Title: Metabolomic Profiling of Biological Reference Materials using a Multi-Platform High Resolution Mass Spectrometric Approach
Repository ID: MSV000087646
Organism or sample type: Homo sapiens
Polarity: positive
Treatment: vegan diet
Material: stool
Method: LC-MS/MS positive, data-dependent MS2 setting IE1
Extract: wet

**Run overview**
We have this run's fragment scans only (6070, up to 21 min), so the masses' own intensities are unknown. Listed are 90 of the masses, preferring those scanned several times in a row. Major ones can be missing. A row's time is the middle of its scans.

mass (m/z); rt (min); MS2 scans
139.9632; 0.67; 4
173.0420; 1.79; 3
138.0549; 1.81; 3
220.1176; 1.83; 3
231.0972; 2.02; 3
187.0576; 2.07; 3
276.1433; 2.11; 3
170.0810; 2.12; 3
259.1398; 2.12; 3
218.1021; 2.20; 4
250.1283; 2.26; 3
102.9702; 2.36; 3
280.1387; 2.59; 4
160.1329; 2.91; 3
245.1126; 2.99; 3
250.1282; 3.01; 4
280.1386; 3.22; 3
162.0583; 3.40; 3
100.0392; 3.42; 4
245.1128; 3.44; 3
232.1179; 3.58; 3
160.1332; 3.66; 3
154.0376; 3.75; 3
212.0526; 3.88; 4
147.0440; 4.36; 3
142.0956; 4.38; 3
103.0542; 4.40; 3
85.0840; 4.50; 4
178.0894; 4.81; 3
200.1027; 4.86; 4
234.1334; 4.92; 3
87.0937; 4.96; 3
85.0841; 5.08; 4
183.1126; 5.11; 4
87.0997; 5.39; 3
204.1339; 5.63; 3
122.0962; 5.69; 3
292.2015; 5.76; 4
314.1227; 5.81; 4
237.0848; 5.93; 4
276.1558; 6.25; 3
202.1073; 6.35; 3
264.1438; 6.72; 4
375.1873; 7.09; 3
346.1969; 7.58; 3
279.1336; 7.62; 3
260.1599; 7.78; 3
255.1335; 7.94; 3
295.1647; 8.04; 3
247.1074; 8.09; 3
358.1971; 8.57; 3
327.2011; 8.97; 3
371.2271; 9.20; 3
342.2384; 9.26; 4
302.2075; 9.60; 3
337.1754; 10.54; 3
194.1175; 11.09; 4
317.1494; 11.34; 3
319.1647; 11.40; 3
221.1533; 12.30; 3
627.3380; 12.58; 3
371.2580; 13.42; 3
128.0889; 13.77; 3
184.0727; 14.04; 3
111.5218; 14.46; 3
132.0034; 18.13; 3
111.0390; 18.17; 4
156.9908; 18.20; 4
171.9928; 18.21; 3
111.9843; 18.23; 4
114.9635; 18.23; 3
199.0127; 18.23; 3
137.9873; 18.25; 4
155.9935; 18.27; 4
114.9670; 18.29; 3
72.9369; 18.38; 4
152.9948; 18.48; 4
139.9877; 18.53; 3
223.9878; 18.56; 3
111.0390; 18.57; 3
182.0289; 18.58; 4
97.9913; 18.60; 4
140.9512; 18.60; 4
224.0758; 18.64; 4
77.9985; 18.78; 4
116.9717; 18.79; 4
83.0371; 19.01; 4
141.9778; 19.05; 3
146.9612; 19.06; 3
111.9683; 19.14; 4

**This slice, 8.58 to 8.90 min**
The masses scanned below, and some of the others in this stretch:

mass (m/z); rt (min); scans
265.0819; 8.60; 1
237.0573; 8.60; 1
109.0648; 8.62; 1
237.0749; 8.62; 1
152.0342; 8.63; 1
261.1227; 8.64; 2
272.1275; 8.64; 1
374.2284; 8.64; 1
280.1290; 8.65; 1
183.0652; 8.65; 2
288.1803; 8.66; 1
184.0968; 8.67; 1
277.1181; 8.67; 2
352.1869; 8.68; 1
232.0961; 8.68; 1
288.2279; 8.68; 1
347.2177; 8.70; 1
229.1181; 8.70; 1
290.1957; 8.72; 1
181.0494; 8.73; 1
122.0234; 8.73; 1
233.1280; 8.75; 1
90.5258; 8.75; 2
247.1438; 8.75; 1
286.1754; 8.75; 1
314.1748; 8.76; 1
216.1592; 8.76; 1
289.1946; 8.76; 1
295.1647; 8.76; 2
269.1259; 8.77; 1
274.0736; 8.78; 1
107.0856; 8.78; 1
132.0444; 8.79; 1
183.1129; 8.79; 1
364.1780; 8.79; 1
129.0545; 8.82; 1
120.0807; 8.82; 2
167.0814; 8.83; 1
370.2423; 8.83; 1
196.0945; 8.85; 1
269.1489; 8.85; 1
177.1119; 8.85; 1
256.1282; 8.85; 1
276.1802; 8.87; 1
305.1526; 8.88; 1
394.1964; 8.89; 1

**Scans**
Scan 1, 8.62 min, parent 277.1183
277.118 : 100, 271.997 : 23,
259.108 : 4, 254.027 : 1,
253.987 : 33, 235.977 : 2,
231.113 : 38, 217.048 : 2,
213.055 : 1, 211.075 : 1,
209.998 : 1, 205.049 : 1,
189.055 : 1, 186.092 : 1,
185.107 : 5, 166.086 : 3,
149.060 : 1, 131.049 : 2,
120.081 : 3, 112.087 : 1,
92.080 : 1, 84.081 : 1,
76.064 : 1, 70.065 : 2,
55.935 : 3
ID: Best ion formula, uncertain: C14H17N2O4+.

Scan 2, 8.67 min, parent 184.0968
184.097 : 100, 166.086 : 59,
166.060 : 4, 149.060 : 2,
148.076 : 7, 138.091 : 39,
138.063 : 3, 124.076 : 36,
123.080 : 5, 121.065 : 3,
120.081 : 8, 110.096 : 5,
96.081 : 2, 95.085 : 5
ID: C9H14NO3+; most likely C9H13NO3 as [M+H]+. No structure assigned.
Peak formulas, by exact mass: 184.097: C9H14NO3+ (precursor); 166.086: C9H12NO2+ loss of H2O; 148.076: C9H10NO+ loss of 2 H2O; 138.091: C8H12NO+ loss of CH2O2; 124.076: C7H10NO+ loss of C2H4O2; 123.080: C8H11O+ loss of CH3NO2; 121.065: C8H9O+ loss of CH5NO2; 120.081: C8H10N+ loss of CH2O2 + H2O; 110.096: C7H12N+ loss of C2H2O3; 95.085: C7H11+ loss of C2H3NO3

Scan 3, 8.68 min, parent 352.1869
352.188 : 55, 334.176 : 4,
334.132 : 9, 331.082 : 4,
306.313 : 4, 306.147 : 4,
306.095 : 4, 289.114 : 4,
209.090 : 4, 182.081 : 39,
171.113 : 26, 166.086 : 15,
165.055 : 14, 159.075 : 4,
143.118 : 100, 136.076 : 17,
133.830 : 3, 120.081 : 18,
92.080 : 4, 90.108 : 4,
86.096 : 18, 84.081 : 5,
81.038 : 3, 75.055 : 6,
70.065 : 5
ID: C17H26N3O5+; most likely C17H25N3O5 as [M+H]+. No structure assigned.
Peak formulas, by exact mass: 352.188: C17H26N3O5+ (precursor); 182.081: C9H12NO3+; 171.113: C8H15N2O2+; 166.086: C9H12NO2+; 165.055: C9H9O3+; 143.118: C7H15N2O+; 136.076: C8H10NO+; 120.081: C8H10N+; 86.096: C5H12N+; 84.081: C5H10N+; 75.055: C2H7N2O+; 70.065: C4H8N+
Possible structures for C17H25N3O5 [M+H]+ (probability): Gly-Leu-Tyr, CC(C)CC(NC(=O)CN)C(=O)NC(Cc1ccc(O)cc1)C(=O)O: 0.20; Gly-Ile-Tyr, CCC(C)C(NC(=O)CN)C(=O)NC(Cc1ccc(O)cc1)C(=O)O: 0.12; not listed: 0.68

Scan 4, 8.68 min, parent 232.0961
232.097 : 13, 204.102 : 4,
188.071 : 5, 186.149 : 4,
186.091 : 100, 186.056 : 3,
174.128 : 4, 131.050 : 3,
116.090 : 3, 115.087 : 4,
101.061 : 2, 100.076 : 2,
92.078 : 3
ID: Composition C13H14NO3+; not identified further. Likely class: Carboxylic acids and derivatives.
Peak formulas, by exact mass: 232.097: C13H14NO3+ (precursor); 204.102: C12H14NO2+ loss of CO; 188.071: C11H10NO2+ loss of C2H4O; 186.091: C12H12NO+ loss of CH2O2
Possible structures for C13H13NO3 [M+H]+ (probability): 2-(furan-2-ylamino)-3-phenylpropanoic acid, O=C(O)C(Cc1ccccc1)Nc1ccco1: 0.08; O=C(O)C(Cc1ccccc1)N1CC=CC1=O (in silico): 0.04; not listed: 0.88

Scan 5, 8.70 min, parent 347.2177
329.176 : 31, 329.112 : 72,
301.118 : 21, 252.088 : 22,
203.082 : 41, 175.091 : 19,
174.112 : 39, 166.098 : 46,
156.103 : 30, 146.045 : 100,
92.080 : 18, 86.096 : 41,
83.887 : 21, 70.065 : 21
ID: Best ion formula, uncertain: C16H31N2O6+. A better scan would help confirm this.
Peak formulas, by exact mass: 174.112: C8H16NO3+; 166.098: C10H14O2+•; 156.103: C8H14NO2+; 146.045: C5H8NO4+; 86.096: C5H12N+; 70.065: C4H8N+
Possible structures for C16H30N2O6 [M+H]+ (probability): CC(C)(C)OC(=O)NCCCCC(NC(=O)OC(C)(C)C)C(=O)O: 0.10; not listed: 0.90

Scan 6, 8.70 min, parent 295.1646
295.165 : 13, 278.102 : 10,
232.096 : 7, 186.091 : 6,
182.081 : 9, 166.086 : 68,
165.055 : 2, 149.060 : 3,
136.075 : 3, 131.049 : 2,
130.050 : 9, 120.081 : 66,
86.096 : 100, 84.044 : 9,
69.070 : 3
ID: C15H23N2O4+; most likely C15H22N2O4 as [M+H]+. No structure assigned. Likely class: Carboxylic acids and derivatives.
Peak formulas, by exact mass: 295.165: C15H23N2O4+ (precursor); 232.096: C13H14NO3+; 186.091: C12H12NO+; 182.081: C9H12NO3+; 166.086: C9H12NO2+; 130.050: C5H8NO3+; 120.081: C8H10N+; 86.096: C5H12N+; 84.044: C4H6NO+
Possible structures for C15H22N2O4 [M+H]+ (probability): H-Leu-Tyr-OH, CC(C)CC(N)C(=O)NC(Cc1ccc(O)cc1)C(=O)O: 0.19; Ile-Tyr, CCC(C)C(N)C(=O)NC(Cc1ccc(O)cc1)C(=O)O: 0.06; not listed: 0.75

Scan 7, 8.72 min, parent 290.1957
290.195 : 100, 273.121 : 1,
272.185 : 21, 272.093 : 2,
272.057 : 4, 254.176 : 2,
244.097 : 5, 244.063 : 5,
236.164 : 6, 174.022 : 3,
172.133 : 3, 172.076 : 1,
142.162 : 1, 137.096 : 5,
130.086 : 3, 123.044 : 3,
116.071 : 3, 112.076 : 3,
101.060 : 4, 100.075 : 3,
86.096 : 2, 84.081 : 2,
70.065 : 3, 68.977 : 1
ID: C14H28NO5+; most likely C14H27NO5 as [M+H]+. No structure assigned.
Peak formulas, by exact mass: 290.195: C14H28NO5+ (precursor); 272.185: C14H26NO4+ loss of H2O; 254.176: C14H24NO3+ loss of 2 H2O; 236.164: C14H22NO2+ loss of 3 H2O; 172.133: C9H18NO2+; 137.096: C9H13O+; 130.086: C6H12NO2+; 123.044: C7H7O2+; 116.071: C5H10NO2+; 112.076: C6H10NO+; 101.060: C5H9O2+; 100.075: C5H10NO+; 86.096: C5H12N+; 84.081: C5H10N+; 70.065: C4H8N+

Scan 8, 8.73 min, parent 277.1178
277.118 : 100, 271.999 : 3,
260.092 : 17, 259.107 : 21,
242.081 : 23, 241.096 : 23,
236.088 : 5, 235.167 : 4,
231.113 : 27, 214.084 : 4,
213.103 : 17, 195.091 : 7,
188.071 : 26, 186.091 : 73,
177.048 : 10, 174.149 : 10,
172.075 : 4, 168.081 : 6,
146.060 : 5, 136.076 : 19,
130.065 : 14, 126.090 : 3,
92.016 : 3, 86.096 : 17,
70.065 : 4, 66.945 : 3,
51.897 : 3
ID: C14H17N2O4+; most likely C14H16N2O4 as [M+H]+. No structure assigned.
Peak formulas, by exact mass: 277.118: C14H17N2O4+ (precursor); 260.092: C14H14NO4+ loss of NH3; 259.107: C14H15N2O3+ loss of H2O; 242.081: C14H12NO3+ loss of H2O + NH3; 241.096: C14H13N2O2+ loss of 2 H2O; 231.113: C13H15N2O2+ loss of CH2O2; 213.103: C13H13N2O+ loss of CH2O2 + H2O; 195.091: C13H11N2+; 188.071: C11H10NO2+ loss of C3H7NO2; 186.091: C12H12NO+ loss of C2H5NO3; 172.075: C11H10NO+; 168.081: C12H10N+; 146.060: C9H8NO+; 136.076: C8H10NO+; 130.065: C9H8N+; 86.096: C5H12N+; 70.065: C4H8N+

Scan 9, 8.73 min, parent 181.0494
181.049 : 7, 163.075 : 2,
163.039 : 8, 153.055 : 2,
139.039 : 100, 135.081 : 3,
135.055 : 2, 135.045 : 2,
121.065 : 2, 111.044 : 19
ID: C9H9O4+; most likely C9H8O4 as [M+H]+. No structure assigned.
Peak formulas, by exact mass: 181.049: C9H9O4+ (precursor); 163.039: C9H7O3+ loss of H2O; 139.039: C7H7O3+ loss of C2H2O; 111.044: C6H7O2+ loss of C3H2O2

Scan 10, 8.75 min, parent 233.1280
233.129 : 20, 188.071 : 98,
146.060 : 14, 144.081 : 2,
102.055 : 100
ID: C13H17N2O2+; most likely C13H16N2O2 as [M+H]+. No structure assigned. Likely class: Indoles and derivatives.
Peak formulas, by exact mass: 233.129: C13H17N2O2+ (precursor); 188.071: C11H10NO2+ loss of C2H7N; 146.060: C9H8NO+ loss of C4H9NO; 102.055: C4H8NO2+
Possible structures for C13H16N2O2 [M+H]+ (probability): 2-(dimethylamino)-3-(1H-indol-3-yl)propanoic acid, CN(C)C(Cc1c[nH]c2ccccc12)C(=O)O: 0.13; not listed: 0.87

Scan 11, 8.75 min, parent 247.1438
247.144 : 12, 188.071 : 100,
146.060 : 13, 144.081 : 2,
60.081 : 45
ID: Hypaphorine, C[N+](C)(C)C(Cc1c[nH]c2ccccc12)C(=O)O; C14H19N2O2, [M]+. No standard was run. Likely class: Carboxylic acids and derivatives.
Peak formulas, by exact mass: 247.144: C14H19N2O2+ (precursor); 188.071: C11H10NO2+ from *C(Cc1c[nH]c2ccccc12)C(=O)O; 146.060: C9H8NO+; 60.081: C3H10N+ protonated trimethylamine
Possible structures for C14H19N2O2 [M]+ (probability): Hypaphorine, C[N+](C)(C)C(Cc1c[nH]c2ccccc12)C(=O)O: 0.90; not listed: 0.10

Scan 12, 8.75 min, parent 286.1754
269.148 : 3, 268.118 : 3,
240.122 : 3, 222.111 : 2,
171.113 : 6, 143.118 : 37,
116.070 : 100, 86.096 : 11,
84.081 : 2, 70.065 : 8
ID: C13H24N3O4+; most likely C13H23N3O4 as [M+H]+. No structure assigned. Likely class: Carboxylic acids and derivatives.
Peak formulas, by exact mass: 171.113: C8H15N2O2+; 143.118: C7H15N2O+; 116.070: C5H10NO2+; 86.096: C5H12N+; 70.065: C4H8N+
Possible structures for C13H23N3O4 [M+H]+ (probability): Gly-Leu-Pro, CC(C)CC(NC(=O)CN)C(=O)N1CCCC1C(=O)O: 0.14; Ala-Val-Pro, CC(N)C(=O)NC(C(=O)N1CCCC1C(=O)O)C(C)C: 0.09; Gly-Ile-Pro, CCC(C)C(NC(=O)CN)C(=O)N1CCCC1C(=O)O: 0.06; CC(C)CC(N)C(=O)NCC(=O)N1CCCC1C(=O)O: 0.06; Val-Ala-Pro, CC(NC(=O)C(N)C(C)C)C(=O)N1CCCC1C(=O)O: 0.03; not listed: 0.62

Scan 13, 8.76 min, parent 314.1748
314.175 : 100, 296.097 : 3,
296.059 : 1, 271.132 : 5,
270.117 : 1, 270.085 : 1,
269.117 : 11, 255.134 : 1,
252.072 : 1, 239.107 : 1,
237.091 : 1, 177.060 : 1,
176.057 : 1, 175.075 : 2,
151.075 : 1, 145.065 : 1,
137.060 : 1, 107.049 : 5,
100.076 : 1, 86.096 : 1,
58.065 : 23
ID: [M]+, C19H24NO3, COc1cc2c(cc1O)CC[N+](C)(C)C2Cc1ccc(O)cc1, Lotusine [level 2] Ambiguous: Magnocurarine (COc1cc2c(cc1O)C(Cc1ccc(O)cc1)[N+](C)(C)CC2) fits too. Class: Organoheterocyclic compounds > Isoquinolines and derivatives.
Peak formulas, by exact mass: 314.175: C19H24NO3+ (precursor); 271.132: C17H19O3+ loss of C2H5N; 269.117: C17H17O3+ loss of C2H7N; 237.091: C16H13O2+; 175.075: C11H11O2+; 145.065: C10H9O+; 137.060: C8H9O2+; 107.049: C7H7O+; 58.065: C3H8N+

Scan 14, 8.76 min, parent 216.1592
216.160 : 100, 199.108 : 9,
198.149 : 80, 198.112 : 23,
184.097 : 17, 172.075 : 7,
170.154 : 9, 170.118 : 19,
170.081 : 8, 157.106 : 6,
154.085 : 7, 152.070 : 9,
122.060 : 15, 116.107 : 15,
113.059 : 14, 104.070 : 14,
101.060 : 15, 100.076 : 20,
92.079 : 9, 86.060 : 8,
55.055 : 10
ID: C11H22NO3+; most likely C11H21NO3 as [M+H]+. No structure assigned.
Peak formulas, by exact mass: 216.160: C11H22NO3+ (precursor); 198.149: C11H20NO2+ loss of H2O; 170.154: C10H20NO+ loss of CH2O2; 170.118: C9H16NO2+ loss of C2H6O; 154.085: C8H12NO2+; 116.107: C6H14NO+; 113.059: C6H9O2+; 104.070: C4H10NO2+; 101.060: C5H9O2+; 100.076: C5H10NO+; 86.060: C4H8NO+; 55.055: C4H7+

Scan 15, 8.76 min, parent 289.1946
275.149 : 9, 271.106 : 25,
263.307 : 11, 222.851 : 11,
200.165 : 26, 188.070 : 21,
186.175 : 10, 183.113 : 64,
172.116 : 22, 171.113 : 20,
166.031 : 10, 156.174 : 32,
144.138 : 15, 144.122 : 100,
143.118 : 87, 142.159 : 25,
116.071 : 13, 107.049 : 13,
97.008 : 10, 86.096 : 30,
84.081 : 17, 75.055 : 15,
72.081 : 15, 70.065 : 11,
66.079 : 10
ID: Best ion formula, uncertain: C13H26N3O4+. The selected precursor is its M+1 isotope peak.

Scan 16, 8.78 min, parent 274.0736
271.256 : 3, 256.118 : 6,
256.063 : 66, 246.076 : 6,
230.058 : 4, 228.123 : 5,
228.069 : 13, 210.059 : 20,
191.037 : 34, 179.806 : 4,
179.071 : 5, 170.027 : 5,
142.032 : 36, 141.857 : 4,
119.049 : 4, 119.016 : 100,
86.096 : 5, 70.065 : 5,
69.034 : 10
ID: Mass differences fit H2O to 256.063, CH2O2 to 228.069, CH2O2 + H2O to 210.059, C5H8O4 to 142.032. Tentative formulas, best first: C11H16NO5S+ 0.84. The first would be C11H15NO5S as [M+H]+. Assuming C11H16NO5S+: assigned product ions: 256.063 C11H14NO4S+, 228.069 C10H14NO3S+, 210.059 C10H12NO2S+, 191.037 C7H11O4S+, 179.071 C10H11O3+, 170.027 C7H8NO2S+, 142.032 C6H8NOS+, 119.016 C4H7O2S+, 86.096 C5H12N+, 70.065 C4H8N+, 69.034 C4H5O+. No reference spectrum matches.

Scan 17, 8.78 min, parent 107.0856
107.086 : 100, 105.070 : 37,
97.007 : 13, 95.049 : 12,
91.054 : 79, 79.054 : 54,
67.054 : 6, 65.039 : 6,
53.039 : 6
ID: Composition C8H11+; not identified further.
Peak formulas, by exact mass: 107.086: C8H11+ (precursor); 91.054: C7H7+ loss of CH4; 79.054: C6H7+ loss of C2H4; 67.054: C5H7+ loss of C3H4; 65.039: C5H5+ loss of C3H6; 53.039: C4H5+ loss of C4H6

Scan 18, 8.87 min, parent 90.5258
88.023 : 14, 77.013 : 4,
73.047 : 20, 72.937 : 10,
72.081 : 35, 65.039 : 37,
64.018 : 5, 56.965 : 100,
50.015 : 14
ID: No confident formula. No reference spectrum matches.

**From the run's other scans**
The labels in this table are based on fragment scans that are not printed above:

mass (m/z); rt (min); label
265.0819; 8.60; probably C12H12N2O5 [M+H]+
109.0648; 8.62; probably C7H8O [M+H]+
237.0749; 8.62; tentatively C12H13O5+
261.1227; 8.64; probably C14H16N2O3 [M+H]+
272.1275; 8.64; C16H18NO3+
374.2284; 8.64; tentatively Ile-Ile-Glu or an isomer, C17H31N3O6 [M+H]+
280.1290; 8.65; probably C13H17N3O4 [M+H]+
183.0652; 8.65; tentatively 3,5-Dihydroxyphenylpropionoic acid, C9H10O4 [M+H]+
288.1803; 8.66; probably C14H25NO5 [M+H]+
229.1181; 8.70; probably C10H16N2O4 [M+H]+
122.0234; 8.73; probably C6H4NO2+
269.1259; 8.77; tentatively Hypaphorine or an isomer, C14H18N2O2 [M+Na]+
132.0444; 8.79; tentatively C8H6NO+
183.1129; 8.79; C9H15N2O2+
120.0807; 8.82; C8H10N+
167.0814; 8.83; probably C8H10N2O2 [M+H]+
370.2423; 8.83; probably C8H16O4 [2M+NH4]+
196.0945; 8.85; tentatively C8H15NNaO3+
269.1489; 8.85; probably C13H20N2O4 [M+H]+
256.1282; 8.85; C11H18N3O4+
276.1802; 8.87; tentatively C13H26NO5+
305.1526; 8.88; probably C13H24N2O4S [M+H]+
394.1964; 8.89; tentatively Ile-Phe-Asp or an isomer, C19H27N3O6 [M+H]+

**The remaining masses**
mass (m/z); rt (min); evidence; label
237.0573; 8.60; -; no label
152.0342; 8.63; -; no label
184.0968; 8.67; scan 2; probably C9H13NO3 [M+H]+
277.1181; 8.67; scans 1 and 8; probably C14H16N2O4 [M+H]+
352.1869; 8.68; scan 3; probably C17H25N3O5 [M+H]+
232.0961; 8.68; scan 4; C13H14NO3+
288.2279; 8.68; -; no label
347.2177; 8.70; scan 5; tentatively C16H31N2O6+
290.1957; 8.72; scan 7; probably C14H27NO5 [M+H]+
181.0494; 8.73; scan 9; probably C9H8O4 [M+H]+
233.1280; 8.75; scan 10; probably C13H16N2O2 [M+H]+
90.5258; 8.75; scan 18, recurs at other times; no label (perhaps background, or a peak's tail)
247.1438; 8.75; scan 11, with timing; Hypaphorine, C14H19N2O2 [M]+, though it may just be [M+H]+ of the molecule that gives 269.1259 (tentatively Hypaphorine or an isomer)
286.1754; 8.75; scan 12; probably C13H23N3O4 [M+H]+
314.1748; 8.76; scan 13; putatively Lotusine or an isomer, C19H24NO3 [M]+
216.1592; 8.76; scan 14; probably C11H21NO3 [M+H]+
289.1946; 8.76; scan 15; perhaps an isotope peak of C13H26N3O4+
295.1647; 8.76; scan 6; probably C15H22N2O4 [M+H]+
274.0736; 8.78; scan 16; no label
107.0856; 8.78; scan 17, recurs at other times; C8H11+ (perhaps background, or a peak's tail)
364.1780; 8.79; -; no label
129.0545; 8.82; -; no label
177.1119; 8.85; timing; probably [M+H]+ of the molecule that gives 370.2423 (C8H16O4)

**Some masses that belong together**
- At 8.83 min, 2 masses probably come from one molecule, C8H16O4: 370.2423 [2M+NH4]+ and 177.1119 [M+H]+.